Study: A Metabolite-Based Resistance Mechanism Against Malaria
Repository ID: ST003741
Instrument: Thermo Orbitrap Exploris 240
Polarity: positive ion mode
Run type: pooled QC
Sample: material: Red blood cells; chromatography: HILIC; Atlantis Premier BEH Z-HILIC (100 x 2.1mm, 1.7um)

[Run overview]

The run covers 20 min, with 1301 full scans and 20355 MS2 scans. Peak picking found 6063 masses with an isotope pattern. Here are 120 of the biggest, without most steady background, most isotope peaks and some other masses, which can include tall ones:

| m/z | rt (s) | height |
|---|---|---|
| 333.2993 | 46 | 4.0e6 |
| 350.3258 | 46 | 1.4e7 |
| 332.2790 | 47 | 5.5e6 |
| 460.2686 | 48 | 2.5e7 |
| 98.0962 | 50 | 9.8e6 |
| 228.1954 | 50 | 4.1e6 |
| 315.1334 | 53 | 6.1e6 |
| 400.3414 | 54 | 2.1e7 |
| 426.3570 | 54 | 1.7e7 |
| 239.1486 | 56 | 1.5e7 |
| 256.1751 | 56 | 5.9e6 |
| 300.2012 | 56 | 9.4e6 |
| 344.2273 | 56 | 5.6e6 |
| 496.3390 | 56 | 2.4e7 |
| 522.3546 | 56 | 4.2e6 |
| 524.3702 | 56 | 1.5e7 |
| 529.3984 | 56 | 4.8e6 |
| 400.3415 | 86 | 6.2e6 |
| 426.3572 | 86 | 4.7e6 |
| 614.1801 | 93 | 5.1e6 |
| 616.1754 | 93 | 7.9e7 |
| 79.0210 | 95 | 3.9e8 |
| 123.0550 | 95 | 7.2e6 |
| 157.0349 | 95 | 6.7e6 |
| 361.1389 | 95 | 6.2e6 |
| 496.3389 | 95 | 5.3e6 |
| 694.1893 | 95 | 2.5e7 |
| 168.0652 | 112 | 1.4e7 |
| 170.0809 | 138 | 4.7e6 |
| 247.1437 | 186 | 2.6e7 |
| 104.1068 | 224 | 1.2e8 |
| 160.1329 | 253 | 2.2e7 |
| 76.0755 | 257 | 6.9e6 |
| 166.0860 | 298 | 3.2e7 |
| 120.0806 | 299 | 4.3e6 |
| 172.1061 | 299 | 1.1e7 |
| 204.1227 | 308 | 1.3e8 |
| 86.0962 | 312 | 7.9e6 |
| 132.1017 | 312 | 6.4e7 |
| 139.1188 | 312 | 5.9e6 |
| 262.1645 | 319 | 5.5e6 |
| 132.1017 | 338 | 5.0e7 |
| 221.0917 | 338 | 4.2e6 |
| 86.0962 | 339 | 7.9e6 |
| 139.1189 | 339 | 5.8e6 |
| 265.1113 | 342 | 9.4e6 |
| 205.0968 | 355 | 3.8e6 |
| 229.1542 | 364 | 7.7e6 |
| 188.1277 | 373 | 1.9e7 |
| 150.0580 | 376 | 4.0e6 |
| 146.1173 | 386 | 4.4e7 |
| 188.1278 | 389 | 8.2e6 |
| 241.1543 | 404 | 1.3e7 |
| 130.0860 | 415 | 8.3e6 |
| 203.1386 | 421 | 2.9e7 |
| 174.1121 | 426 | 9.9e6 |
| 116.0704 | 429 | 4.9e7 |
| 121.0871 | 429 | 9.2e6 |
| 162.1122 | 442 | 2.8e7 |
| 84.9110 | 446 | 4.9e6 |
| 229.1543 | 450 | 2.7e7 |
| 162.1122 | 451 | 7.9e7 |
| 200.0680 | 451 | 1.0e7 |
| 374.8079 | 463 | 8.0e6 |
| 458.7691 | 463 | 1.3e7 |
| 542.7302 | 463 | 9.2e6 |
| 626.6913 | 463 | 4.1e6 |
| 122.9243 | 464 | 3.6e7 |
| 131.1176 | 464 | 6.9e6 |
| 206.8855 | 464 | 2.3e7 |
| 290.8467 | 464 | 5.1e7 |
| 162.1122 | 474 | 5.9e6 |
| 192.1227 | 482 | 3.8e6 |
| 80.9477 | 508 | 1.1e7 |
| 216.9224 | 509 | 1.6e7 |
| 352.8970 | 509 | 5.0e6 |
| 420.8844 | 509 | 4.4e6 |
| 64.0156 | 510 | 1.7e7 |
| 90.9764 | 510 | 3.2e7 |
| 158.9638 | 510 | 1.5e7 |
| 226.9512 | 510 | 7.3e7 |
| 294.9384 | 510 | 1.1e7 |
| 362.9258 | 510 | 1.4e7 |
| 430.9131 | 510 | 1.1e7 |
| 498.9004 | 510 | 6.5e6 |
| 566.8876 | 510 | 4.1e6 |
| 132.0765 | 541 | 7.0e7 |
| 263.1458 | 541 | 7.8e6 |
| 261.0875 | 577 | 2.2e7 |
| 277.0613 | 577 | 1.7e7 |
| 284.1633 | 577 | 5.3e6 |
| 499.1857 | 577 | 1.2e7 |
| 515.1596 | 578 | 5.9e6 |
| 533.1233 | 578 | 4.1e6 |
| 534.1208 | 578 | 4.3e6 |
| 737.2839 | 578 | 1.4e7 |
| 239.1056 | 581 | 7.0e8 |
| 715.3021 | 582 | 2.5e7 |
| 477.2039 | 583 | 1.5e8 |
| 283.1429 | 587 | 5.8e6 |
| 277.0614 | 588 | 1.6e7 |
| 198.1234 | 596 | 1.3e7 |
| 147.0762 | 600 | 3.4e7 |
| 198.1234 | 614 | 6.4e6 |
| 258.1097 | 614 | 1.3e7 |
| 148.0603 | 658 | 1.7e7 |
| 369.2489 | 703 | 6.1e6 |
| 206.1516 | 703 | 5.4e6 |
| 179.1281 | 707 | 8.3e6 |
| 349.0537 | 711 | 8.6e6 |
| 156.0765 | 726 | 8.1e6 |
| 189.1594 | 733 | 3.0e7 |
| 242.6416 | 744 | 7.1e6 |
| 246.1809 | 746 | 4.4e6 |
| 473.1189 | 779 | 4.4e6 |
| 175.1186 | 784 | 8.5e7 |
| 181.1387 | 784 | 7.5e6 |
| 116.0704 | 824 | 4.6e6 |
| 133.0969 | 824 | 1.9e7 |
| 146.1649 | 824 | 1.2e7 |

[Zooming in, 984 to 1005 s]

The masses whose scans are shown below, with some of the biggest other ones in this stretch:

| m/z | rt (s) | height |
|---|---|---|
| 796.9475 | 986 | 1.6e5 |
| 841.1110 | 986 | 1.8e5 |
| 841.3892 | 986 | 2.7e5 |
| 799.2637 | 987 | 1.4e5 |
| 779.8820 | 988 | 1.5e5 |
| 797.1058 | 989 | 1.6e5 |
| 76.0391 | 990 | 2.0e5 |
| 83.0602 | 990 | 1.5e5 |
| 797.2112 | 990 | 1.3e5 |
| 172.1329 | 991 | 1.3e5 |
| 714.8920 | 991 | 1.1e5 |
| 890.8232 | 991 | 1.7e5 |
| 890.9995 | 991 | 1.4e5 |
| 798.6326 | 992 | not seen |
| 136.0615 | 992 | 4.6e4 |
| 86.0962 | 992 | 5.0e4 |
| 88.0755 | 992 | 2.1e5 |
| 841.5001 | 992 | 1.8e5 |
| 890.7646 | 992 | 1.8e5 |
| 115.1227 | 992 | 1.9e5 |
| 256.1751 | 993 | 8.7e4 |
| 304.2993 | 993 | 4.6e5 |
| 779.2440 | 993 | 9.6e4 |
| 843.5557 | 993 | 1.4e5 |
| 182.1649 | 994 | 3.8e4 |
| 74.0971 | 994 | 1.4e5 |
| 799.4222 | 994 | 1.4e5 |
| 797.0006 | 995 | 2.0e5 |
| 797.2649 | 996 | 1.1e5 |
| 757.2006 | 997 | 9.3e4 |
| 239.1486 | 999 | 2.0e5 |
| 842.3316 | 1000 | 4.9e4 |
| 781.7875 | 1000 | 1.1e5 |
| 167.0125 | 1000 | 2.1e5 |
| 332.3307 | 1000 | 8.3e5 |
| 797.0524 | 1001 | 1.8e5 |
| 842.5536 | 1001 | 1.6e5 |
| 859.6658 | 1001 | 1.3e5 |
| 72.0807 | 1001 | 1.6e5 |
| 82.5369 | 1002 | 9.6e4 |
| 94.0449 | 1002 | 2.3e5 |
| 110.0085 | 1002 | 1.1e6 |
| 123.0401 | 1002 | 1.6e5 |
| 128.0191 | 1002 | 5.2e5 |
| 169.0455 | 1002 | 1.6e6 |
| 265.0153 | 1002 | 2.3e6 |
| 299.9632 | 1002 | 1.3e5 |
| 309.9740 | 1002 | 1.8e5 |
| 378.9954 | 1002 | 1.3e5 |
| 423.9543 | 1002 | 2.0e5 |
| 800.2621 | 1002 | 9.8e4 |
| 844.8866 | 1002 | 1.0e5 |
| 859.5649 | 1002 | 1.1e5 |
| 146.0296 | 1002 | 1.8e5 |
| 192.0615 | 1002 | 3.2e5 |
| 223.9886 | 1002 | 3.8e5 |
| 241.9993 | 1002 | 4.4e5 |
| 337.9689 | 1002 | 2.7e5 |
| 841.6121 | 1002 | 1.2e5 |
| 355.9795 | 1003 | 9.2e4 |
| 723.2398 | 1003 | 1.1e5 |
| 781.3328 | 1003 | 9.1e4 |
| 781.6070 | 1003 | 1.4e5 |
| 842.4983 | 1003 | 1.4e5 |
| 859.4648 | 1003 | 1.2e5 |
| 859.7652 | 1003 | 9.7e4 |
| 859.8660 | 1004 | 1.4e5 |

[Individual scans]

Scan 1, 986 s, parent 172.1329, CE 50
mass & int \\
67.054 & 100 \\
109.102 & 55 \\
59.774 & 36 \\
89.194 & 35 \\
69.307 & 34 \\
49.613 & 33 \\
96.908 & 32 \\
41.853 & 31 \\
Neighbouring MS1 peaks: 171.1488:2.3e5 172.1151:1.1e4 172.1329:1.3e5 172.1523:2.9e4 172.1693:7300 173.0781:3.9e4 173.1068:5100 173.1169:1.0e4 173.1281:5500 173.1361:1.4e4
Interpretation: Fragments: 109.102 C8H13+, 67.054 C5H7+. Ion formula C9H18NO2+; adduct and structure open. Much of the strong signal is not assigned to this ion.

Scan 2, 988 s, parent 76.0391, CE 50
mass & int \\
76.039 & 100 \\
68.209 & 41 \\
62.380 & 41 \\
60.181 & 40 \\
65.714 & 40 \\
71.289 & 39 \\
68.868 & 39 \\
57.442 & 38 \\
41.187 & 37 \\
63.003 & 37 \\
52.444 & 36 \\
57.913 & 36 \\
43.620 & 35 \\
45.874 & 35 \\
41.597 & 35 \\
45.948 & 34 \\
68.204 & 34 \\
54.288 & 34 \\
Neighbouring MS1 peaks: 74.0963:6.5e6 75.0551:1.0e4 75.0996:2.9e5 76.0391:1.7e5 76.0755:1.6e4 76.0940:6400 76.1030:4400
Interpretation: Tentative composition C2H6NO2+. May be an in-source fragment. Much of the strong signal is not assigned to this ion.

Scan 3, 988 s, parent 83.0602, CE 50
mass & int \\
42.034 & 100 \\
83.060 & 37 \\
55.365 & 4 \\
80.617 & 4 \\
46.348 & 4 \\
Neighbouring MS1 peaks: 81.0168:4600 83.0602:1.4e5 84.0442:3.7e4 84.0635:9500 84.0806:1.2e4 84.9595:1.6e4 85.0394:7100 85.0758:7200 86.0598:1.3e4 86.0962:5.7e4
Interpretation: Ion formula C4H7N2+; adduct and structure open. This scan alone may not settle the call.

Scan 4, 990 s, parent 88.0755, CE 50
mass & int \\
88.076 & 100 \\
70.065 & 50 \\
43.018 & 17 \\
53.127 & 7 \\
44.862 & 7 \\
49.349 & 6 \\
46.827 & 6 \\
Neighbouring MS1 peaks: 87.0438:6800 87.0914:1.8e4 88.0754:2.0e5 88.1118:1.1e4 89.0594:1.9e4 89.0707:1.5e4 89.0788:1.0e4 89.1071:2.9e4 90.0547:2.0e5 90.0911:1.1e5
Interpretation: Precursor loses H2O to 70.065, C2H7N to 43.018. C4H10NO+; most likely C4H9NO as [M+H]+. No structure assigned.
Chance of each structure for C4H9NO [M+H]+: 24% Dimethylacetamide, CC(=O)N(C)C | 7% 3-aminobutan-2-one, CC(=O)C(C)N | 4% pyrrolidin-3-ol, OC1CCNC1 | 3% 2-(1-Aziridinyl)ethanol, OCCN1CC1 | 62% other

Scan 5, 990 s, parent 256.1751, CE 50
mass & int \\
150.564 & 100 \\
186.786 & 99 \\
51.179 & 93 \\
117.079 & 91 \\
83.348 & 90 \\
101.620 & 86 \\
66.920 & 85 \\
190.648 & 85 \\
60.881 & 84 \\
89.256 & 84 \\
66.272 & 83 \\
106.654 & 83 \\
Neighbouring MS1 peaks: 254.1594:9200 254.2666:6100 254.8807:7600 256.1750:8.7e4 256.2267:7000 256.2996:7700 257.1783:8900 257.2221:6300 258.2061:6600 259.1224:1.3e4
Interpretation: Ion formula C10H26NO6+; adduct and structure open. Another ion of the same compound would help confirm this. Much of the strong signal is not assigned to this ion.

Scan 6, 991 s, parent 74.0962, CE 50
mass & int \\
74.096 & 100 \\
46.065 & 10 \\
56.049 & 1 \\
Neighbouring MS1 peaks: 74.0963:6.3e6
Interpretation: Precursor loses C2H4 to 46.065. Ion formula C4H12N+; adduct and structure open. Likely class: Organonitrogen compounds. May be an in-source fragment.

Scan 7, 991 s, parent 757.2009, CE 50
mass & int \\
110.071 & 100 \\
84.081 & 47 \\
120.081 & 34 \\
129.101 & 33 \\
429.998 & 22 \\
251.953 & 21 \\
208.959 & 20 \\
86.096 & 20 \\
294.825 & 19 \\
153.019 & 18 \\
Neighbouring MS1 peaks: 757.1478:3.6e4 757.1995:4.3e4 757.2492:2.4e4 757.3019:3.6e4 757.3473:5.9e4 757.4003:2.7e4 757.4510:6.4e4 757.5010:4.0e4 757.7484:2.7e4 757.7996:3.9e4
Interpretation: Unknown. The spectrum may be mixed.

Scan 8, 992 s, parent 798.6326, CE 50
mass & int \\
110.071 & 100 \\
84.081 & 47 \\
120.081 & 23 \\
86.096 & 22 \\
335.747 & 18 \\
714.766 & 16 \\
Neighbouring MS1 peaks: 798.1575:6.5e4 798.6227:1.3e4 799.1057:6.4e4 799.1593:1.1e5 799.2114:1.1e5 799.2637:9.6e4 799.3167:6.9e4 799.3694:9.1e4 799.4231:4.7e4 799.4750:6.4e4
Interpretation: Unknown.

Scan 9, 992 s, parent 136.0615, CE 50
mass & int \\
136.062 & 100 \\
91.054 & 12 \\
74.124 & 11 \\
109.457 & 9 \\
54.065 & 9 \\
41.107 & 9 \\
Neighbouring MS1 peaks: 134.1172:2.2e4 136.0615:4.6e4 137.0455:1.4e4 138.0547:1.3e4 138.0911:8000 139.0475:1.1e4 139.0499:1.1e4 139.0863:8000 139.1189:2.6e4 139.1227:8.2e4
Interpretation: Ion formula C5H6N5+; adduct and structure open. May be an in-source fragment.

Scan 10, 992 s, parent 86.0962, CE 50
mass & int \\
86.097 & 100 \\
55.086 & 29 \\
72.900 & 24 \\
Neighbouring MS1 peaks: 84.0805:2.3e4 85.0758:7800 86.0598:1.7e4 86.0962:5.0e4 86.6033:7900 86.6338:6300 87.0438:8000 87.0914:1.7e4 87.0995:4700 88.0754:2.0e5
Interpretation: Ion formula C5H12N+; adduct and structure open. This scan alone may not settle the call.

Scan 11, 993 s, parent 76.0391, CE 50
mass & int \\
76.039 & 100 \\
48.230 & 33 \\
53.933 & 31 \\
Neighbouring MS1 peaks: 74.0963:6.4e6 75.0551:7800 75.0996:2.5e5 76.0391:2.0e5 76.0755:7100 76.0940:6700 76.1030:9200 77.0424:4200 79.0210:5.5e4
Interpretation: Tentative composition C2H6NO2+. May be an in-source fragment.

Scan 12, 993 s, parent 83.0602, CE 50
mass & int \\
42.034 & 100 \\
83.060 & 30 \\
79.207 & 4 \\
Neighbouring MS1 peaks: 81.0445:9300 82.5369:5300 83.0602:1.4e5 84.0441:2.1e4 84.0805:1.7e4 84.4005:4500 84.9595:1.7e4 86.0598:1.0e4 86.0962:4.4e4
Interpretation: Ion formula C4H7N2+; adduct and structure open. This scan alone may not settle the call.

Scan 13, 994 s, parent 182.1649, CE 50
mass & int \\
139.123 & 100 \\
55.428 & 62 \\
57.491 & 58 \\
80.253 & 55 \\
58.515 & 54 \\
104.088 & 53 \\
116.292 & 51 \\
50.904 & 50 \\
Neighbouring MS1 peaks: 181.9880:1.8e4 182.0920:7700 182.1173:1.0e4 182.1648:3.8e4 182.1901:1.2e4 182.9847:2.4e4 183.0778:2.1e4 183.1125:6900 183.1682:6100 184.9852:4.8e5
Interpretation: Tentative composition C10H20N3+. Much of the strong signal is not assigned to this ion. The spectrum may be mixed.

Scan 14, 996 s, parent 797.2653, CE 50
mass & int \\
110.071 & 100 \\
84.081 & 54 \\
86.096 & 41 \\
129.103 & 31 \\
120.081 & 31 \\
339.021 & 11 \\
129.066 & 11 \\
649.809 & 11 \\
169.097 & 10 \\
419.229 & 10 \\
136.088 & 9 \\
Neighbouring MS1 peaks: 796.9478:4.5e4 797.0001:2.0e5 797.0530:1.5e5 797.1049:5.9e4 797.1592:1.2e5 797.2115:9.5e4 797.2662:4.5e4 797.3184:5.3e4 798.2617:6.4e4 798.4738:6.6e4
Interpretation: Not annotated. The spectrum may be mixed.

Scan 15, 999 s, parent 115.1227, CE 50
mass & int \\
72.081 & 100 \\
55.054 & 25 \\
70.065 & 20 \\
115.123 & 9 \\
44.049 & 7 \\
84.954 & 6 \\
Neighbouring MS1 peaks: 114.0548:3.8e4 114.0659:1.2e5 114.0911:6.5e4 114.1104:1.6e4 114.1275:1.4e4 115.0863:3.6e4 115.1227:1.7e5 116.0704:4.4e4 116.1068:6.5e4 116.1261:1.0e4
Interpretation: Peaks explained: 72.081 C4H10N+, 70.065 C4H8N+, 55.054 C4H7+, 44.049 C2H6N+. C6H15N2+; most likely C6H14N2 as [M+H]+. No structure assigned.
Chance of each structure for C6H14N2 [M+H]+: 5% 2,4,5-trimethylimidazolidine, CC1NC(C)C(C)N1 | 4% 2-methyl-1,3-diazepane, CC1NCCCCN1 | 4% N'-ethenylbutane-1,4-diamine, C=CNCCCCN | 3% 2-(aziridin-1-yl)-2-methylpropan-1-amine, CC(C)(CN)N1CC1 | 84% other

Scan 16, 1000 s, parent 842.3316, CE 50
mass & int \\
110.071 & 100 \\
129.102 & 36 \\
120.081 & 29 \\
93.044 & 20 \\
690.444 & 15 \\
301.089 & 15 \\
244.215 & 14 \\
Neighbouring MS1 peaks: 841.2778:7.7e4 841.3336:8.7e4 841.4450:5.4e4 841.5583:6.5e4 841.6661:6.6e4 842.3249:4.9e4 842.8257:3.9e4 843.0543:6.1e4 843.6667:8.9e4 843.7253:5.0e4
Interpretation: No annotation. The spectrum may be mixed.

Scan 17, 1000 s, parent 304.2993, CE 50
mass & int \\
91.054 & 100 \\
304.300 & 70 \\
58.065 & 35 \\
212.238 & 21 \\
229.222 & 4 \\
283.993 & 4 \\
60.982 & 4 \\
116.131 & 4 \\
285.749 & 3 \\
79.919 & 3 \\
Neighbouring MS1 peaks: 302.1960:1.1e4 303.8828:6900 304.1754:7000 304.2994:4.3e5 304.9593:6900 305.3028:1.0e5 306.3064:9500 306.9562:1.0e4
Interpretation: Benzododecinium, CCCCCCCCCCCC[N+](C)(C)Cc1ccccc1 or a close isomer (C21H38N, [M]+). Likely class: Benzene and substituted derivatives.

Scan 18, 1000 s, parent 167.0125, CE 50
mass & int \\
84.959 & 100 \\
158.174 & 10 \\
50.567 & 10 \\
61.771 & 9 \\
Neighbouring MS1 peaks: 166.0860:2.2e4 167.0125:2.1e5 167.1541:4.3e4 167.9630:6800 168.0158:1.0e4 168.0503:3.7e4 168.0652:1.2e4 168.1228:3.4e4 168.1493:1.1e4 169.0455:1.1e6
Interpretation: Probably not a sample metabolite as such: calcium adduct ion, CaC5H7N2O2+. This scan alone may not settle the call.

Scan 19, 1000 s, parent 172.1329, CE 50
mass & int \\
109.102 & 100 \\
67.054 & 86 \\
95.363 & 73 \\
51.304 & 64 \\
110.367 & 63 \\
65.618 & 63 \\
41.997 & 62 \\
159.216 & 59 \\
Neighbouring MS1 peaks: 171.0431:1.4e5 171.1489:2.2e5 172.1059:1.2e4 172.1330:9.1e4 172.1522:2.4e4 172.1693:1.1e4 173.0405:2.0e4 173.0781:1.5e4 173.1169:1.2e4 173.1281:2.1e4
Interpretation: C9H18NO2+; most likely C9H17NO2 as [M+H]+. No structure assigned. Much of the strong signal is not assigned to this ion.

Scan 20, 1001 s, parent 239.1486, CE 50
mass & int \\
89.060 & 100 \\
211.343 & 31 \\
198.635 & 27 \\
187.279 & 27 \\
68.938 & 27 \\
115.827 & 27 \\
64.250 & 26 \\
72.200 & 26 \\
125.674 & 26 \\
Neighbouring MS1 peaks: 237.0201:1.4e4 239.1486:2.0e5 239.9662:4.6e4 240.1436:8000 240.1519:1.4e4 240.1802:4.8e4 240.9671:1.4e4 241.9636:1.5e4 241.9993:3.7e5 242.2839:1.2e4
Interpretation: Ion formula C10H23O6+; adduct and structure open. This scan alone may not settle the call. Much of the strong signal is not assigned to this ion.

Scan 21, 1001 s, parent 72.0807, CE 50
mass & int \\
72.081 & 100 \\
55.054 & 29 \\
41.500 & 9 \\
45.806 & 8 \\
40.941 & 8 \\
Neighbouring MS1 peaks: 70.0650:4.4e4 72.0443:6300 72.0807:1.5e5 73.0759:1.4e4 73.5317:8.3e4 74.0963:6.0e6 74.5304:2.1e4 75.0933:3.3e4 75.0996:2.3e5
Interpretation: Precursor loses NH3 to 55.054. Ion formula C4H10N+; adduct and structure open. This scan alone may not settle the call.

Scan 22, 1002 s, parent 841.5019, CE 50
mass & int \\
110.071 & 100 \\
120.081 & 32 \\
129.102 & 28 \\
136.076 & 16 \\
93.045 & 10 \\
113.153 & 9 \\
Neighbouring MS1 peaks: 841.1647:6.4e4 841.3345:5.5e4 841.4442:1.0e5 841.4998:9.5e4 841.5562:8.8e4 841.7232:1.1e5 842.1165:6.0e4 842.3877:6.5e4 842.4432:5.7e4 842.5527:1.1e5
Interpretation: No confident match or formula. The spectrum may be mixed.

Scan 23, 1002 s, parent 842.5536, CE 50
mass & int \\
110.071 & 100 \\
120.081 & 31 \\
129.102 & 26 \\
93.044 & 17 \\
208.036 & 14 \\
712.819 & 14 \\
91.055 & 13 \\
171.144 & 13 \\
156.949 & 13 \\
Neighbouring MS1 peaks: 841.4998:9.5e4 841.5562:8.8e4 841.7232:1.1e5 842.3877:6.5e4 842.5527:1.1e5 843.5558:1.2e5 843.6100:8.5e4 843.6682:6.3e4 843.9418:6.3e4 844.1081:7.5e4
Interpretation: No annotation. The spectrum may be mixed.

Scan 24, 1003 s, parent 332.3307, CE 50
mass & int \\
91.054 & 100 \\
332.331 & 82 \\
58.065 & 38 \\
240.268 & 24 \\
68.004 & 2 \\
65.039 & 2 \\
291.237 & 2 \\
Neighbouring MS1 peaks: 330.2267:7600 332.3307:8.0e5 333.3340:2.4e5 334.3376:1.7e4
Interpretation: Assigned product ions: 240.268 C16H34N+, 91.054 C7H7+, 58.065 C3H8N+. Ion formula C23H42N+; adduct and structure open. Likely class: Benzene and substituted derivatives.

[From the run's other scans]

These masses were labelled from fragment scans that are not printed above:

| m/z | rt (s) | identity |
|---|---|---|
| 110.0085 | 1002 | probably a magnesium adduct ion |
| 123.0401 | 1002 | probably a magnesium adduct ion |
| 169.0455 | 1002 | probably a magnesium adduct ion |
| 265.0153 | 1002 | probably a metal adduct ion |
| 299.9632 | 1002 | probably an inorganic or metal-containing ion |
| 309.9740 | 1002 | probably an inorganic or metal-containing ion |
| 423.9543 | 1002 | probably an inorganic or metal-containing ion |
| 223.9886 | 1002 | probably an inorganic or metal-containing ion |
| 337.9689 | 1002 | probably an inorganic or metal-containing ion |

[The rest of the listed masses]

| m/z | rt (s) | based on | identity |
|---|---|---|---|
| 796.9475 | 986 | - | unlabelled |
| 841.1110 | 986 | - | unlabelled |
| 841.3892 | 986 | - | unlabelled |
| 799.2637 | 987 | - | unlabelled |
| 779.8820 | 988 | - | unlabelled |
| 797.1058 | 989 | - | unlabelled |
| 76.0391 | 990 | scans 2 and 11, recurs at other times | tentatively C2H6NO2+ (the spectrum may be mixed) (perhaps background, or a peak's tail) |
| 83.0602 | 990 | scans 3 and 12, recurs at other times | probably C4H7N2+ (perhaps background, or a peak's tail) |
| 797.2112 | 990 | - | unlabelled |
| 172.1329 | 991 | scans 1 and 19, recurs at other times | probably C9H17NO2 [M+H]+ (the spectrum may be mixed) (perhaps background, or a peak's tail) |
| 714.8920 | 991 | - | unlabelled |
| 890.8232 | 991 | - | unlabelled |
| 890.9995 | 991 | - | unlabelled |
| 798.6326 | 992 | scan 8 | unlabelled |
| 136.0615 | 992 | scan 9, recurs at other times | probably C5H6N5+ (perhaps background, or a peak's tail) |
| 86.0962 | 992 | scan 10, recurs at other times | probably C5H12N+ (perhaps background, or a peak's tail) |
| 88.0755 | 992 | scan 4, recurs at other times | probably C4H9NO [M+H]+ (perhaps background, or a peak's tail) |
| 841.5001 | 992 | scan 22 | unlabelled |
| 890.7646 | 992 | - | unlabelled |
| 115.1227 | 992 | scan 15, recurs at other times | probably C6H14N2 [M+H]+ (perhaps background, or a peak's tail) |
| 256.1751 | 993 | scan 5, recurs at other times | probably C10H26NO6+ (the spectrum may be mixed) (perhaps background, or a peak's tail) |
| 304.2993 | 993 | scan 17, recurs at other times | Benzododecinium or an isomer, C21H38N [M]+, usually a lab contaminant (perhaps background, or a peak's tail) |
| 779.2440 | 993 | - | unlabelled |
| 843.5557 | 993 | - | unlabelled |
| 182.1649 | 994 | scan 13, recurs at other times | tentatively C10H20N3+ (the spectrum may be mixed) (perhaps background, or a peak's tail) |
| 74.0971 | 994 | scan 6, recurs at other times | C4H12N+ (perhaps background, or a peak's tail) |
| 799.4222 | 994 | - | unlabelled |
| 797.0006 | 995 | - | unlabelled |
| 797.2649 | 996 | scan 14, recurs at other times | unlabelled (perhaps background, or a peak's tail) |
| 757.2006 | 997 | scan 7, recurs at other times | unlabelled (perhaps background, or a peak's tail) |
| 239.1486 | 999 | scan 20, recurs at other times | probably C10H23O6+ (the spectrum may be mixed) (perhaps background, or a peak's tail) |
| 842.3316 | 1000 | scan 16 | unlabelled |
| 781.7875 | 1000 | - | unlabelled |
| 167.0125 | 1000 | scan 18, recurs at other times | probably a calcium adduct ion (perhaps background, or a peak's tail) |
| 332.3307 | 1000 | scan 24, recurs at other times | C23H42N+ (perhaps background, or a peak's tail) |
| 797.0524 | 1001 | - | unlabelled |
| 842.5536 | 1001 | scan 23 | unlabelled |
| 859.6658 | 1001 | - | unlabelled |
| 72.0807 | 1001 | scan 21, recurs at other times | probably C4H10N+ (perhaps background, or a peak's tail) |
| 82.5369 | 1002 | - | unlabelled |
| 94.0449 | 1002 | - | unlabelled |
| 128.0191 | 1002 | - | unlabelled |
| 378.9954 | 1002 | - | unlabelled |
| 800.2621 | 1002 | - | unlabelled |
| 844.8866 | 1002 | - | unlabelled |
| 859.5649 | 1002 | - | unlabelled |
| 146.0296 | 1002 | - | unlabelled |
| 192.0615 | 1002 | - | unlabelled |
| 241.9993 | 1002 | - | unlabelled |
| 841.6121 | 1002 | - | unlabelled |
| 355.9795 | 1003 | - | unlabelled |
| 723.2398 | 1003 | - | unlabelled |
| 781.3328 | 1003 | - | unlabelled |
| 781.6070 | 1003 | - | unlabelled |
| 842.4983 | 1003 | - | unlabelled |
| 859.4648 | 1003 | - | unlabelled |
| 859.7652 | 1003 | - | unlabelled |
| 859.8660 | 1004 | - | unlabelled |